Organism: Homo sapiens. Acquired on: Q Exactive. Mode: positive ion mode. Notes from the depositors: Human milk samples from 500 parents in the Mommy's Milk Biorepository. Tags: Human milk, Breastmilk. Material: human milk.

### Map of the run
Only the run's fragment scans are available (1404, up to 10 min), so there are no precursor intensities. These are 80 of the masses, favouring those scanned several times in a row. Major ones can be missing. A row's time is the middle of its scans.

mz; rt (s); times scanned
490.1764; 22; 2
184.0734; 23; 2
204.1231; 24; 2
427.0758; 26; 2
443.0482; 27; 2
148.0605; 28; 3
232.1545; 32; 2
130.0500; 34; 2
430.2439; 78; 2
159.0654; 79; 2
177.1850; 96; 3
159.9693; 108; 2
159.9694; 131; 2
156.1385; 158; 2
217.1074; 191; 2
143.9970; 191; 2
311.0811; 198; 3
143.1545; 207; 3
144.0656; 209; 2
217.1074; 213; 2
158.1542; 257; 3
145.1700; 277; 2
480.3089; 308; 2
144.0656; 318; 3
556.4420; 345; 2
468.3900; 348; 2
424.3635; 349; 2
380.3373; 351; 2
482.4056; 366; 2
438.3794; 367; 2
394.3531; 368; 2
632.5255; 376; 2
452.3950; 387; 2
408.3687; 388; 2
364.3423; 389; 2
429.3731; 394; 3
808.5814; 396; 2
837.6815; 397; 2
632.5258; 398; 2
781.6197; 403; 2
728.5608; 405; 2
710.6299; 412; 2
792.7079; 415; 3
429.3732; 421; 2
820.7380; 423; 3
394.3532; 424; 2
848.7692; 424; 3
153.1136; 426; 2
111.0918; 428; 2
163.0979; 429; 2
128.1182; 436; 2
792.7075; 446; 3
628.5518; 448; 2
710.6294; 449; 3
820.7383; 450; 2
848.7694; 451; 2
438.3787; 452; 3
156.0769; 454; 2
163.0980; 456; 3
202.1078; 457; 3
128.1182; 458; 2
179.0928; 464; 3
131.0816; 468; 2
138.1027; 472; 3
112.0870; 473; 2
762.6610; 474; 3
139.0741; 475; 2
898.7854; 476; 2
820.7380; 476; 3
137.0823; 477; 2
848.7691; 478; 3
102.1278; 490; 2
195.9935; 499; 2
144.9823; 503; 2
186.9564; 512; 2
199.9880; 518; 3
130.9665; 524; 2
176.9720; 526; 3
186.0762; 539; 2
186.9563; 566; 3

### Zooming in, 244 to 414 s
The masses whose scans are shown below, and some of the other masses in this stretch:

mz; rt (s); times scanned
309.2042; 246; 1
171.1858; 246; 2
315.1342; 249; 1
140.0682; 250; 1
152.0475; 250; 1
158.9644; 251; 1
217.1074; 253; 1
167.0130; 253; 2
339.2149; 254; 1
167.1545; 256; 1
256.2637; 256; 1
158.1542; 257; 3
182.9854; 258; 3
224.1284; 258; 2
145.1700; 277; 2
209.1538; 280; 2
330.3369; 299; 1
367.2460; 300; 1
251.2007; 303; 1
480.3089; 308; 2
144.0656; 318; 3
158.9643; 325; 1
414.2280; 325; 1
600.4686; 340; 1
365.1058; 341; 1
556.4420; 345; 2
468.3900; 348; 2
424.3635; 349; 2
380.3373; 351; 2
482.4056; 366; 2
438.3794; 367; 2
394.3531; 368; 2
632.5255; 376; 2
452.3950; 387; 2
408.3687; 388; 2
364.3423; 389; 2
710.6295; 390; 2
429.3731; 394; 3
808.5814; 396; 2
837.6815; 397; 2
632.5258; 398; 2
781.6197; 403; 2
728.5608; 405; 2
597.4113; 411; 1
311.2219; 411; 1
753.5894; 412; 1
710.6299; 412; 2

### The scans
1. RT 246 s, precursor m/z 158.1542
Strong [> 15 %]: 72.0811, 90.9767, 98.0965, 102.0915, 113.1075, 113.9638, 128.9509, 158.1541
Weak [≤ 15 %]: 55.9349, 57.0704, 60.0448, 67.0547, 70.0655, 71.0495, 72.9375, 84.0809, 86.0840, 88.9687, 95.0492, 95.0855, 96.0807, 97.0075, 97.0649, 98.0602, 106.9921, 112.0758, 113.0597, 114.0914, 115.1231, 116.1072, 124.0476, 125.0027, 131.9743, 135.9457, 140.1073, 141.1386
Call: Neutral losses: C3H6 to 116.1072, C4H8 to 102.0915. Assigned ions: 114.0914 C6H12NO+, 102.0915 C5H12NO+, 98.0965 C6H12N+, 72.0811 C4H10N+. C9H20NO+; most likely C9H19NO as [M+H]+. No structure assigned.

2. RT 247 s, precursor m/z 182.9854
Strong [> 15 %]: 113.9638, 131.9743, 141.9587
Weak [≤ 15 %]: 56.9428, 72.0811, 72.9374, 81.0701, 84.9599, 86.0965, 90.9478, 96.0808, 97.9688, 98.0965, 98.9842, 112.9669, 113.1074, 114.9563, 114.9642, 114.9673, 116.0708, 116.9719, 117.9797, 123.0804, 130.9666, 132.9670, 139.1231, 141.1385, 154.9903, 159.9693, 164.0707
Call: Reads as inorganic or metal-containing ion.

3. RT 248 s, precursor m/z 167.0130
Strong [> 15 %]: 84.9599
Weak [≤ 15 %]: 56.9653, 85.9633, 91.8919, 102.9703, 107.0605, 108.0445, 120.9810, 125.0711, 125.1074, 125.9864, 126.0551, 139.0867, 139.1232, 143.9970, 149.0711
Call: Reads as inorganic or metal-containing ion.

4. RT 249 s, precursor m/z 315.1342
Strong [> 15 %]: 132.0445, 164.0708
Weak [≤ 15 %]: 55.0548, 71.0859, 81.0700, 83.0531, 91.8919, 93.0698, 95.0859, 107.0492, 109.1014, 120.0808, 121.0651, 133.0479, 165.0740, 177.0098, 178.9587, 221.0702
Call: Assigned product ions: 164.0708 C9H10NO2+, 132.0445 C8H6NO+. [M+H]+ of C17H18N2O4, probably COC(=O)Nc1ccc(Cc2ccc(NC(=O)OC)cc2)cc1. Likely class: Benzene and substituted derivatives.
Candidates for C17H18N2O4 [M+H]+, with the chance of each:
COC(=O)Nc1ccc(Cc2ccc(NC(=O)OC)cc2)cc1: 0.74
something else: 0.26

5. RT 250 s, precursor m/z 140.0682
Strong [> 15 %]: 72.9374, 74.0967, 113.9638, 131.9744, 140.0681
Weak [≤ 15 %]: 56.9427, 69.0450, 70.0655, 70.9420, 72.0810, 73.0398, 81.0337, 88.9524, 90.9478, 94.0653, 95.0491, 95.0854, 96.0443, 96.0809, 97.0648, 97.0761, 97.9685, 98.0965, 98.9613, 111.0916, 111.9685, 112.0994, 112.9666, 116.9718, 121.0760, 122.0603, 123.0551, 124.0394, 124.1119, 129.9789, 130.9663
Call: Fragments with one fitting formula: 73.0398 C2H5N2O+, 72.0810 C4H10N+, 70.0655 C4H8N+.

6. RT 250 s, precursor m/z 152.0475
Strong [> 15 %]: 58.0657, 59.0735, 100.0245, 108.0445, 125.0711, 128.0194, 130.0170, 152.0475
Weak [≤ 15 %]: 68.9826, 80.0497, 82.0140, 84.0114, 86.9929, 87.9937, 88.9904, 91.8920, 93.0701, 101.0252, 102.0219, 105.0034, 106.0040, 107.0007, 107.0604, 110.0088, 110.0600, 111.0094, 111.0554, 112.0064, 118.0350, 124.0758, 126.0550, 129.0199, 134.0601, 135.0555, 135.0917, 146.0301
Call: Fragments with one fitting formula: 108.0445 C6H6NO+, 80.0497 C5H6N+.

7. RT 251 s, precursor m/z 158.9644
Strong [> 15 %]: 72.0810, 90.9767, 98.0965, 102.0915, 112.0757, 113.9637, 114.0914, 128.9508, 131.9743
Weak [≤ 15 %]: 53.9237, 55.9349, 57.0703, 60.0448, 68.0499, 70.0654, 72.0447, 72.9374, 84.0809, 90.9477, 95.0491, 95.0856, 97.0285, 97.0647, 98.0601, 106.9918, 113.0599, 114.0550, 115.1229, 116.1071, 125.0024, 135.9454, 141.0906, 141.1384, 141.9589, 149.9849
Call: Reads as salt cluster ion. This scan alone may not settle the call.

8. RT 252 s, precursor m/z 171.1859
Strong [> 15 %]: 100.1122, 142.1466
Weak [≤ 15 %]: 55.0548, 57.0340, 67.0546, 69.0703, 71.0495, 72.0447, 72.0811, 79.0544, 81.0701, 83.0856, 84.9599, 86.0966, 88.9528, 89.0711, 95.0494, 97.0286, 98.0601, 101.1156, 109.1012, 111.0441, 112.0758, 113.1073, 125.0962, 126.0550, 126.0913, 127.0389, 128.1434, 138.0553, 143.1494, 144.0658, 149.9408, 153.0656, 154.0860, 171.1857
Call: Fragment formulas: 128.1434 C8H18N+, 100.1122 C6H14N+, 72.0811 C4H10N+. C10H23N2+; most likely C10H22N2 as [M+H]+. No structure assigned.

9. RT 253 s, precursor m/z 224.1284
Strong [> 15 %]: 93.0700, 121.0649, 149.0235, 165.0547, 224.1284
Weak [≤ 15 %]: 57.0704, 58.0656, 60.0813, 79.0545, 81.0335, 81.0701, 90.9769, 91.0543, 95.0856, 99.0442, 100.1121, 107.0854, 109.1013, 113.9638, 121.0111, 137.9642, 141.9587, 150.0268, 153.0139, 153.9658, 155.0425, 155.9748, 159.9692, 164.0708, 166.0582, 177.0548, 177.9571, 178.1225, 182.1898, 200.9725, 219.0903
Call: Neutral losses: C3H9N to 165.0547, C5H7NO3 to 95.0856. Assigned ions: 165.0547 C9H9O3+, 121.0649 C8H9O+, 93.0700 C7H9+. Ion formula C12H18NO3+; adduct and structure open.

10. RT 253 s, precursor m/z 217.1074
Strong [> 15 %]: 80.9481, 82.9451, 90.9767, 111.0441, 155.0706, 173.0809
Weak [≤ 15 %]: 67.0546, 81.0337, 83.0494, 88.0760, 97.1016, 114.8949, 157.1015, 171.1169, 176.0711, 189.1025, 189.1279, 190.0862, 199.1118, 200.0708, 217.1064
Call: Tentative composition C10H17O5+. The call may need more than this one scan. Much of the strong signal is not assigned to this ion.

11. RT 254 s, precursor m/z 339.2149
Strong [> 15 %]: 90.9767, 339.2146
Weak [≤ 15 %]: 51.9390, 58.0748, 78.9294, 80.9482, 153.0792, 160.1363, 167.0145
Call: Tentative composition C17H32NaO5+. Another ion of the same compound would help confirm this.

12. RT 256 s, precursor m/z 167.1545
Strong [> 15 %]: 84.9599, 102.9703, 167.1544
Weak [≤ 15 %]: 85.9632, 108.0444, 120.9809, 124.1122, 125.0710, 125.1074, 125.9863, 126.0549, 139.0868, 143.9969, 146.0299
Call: Tentative composition C10H19N2+. The call may need more than this one scan. Much of the strong signal is not assigned to this ion.

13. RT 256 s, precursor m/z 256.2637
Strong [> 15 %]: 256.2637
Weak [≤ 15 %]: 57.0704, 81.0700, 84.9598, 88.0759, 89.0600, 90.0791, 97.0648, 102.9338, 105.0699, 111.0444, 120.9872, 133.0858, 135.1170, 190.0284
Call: Assigned product ions: 97.0648 C6H9O+, 88.0759 C4H10NO+, 81.0700 C6H9+, 57.0704 C4H9+. Tentative composition C16H34NO+.

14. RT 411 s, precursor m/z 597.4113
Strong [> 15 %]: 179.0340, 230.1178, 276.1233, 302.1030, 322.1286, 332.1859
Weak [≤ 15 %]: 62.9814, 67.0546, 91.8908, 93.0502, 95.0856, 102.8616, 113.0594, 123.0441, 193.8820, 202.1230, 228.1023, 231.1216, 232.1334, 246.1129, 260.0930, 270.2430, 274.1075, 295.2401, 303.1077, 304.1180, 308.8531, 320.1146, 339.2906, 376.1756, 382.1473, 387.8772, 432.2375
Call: Tentative composition C35H58NaO6+. Another ion of the same compound would help confirm this. Much of the strong signal is not assigned to this ion.

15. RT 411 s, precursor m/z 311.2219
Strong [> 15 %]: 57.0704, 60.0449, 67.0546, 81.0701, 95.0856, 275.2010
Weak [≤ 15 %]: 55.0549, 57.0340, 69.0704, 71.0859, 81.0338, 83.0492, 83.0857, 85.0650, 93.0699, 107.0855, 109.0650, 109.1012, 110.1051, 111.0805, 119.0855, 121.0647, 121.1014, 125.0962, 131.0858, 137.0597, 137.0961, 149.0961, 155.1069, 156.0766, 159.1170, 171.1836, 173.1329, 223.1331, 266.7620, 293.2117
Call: Neutral losses: H2O to 293.2117, 2 H2O to 275.2010. Fragments: 275.2010 C18H27O2+, 95.0856 C7H11+, 93.0699 C7H9+, 81.0701 C6H9+, 67.0546 C5H7+, 57.0704 C4H9+. Ion formula C18H31O4+; adduct and structure open.

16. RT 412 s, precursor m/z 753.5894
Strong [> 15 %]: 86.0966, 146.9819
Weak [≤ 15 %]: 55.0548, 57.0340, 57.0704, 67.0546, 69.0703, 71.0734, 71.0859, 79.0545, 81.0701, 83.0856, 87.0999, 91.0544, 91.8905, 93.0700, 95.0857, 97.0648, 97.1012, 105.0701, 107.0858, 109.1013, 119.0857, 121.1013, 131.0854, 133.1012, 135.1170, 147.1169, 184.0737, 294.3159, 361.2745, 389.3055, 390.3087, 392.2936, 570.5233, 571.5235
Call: Peaks explained: 146.9819 C2H5NaO4P+, 86.0966 C5H12N+. Tentatively the lipid SM 36:1;O2 (C41H83N2O6P, [M+Na]+).

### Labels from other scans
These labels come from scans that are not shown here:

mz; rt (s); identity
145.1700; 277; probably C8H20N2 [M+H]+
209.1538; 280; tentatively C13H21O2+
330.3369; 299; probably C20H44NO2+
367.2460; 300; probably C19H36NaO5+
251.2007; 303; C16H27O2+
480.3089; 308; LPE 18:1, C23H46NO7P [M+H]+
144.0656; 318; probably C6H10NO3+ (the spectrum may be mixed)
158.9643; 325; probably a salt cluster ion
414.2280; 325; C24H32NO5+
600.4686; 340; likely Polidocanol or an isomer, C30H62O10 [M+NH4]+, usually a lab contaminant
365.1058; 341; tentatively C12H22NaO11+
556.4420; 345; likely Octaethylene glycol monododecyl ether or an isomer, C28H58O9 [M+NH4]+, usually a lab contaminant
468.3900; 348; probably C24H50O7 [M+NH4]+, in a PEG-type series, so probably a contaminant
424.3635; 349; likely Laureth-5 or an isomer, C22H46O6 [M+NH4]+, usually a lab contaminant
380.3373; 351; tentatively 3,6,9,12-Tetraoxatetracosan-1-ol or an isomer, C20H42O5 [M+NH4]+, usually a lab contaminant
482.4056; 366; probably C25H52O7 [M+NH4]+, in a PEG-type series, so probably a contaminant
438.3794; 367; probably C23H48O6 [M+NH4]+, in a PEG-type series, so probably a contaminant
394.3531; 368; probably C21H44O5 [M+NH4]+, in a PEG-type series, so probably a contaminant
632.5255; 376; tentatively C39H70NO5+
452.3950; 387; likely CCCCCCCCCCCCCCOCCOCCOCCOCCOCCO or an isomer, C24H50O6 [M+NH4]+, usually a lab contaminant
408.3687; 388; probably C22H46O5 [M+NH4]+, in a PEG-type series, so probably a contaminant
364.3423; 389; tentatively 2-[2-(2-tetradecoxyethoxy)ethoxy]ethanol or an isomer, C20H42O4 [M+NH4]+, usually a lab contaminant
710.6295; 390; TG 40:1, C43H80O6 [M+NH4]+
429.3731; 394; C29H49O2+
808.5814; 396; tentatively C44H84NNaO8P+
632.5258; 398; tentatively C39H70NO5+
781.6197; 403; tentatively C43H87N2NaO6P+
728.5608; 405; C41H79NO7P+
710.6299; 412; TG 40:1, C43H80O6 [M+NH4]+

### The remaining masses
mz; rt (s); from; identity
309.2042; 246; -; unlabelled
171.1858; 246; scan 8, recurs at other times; probably C10H22N2 [M+H]+ (perhaps background, or a peak's tail)
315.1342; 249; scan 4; likely COC(=O)Nc1ccc(Cc2ccc(NC(=O)OC)cc2)cc1, C17H18N2O4 [M+H]+, usually a lab contaminant
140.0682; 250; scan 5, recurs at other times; unlabelled (perhaps background, or a peak's tail)
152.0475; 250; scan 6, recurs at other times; unlabelled (perhaps background, or a peak's tail)
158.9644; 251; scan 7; probably a salt cluster ion
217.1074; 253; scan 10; tentatively C10H17O5+ (the spectrum may be mixed)
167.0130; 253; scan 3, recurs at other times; probably an inorganic or metal-containing ion (perhaps background, or a peak's tail)
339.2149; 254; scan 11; tentatively C17H32NaO5+
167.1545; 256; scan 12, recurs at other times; tentatively C10H19N2+ (the spectrum may be mixed) (perhaps background, or a peak's tail)
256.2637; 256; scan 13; tentatively C16H34NO+
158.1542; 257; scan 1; probably C9H19NO [M+H]+
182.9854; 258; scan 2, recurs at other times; probably an inorganic or metal-containing ion (perhaps background, or a peak's tail)
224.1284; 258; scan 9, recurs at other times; C12H18NO3+ (perhaps background, or a peak's tail)
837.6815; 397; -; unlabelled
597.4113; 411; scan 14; tentatively C35H58NaO6+ (the spectrum may be mixed)
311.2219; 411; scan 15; C18H31O4+
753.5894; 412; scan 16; tentatively SM 36:1;O2, C41H83N2O6P [M+Na]+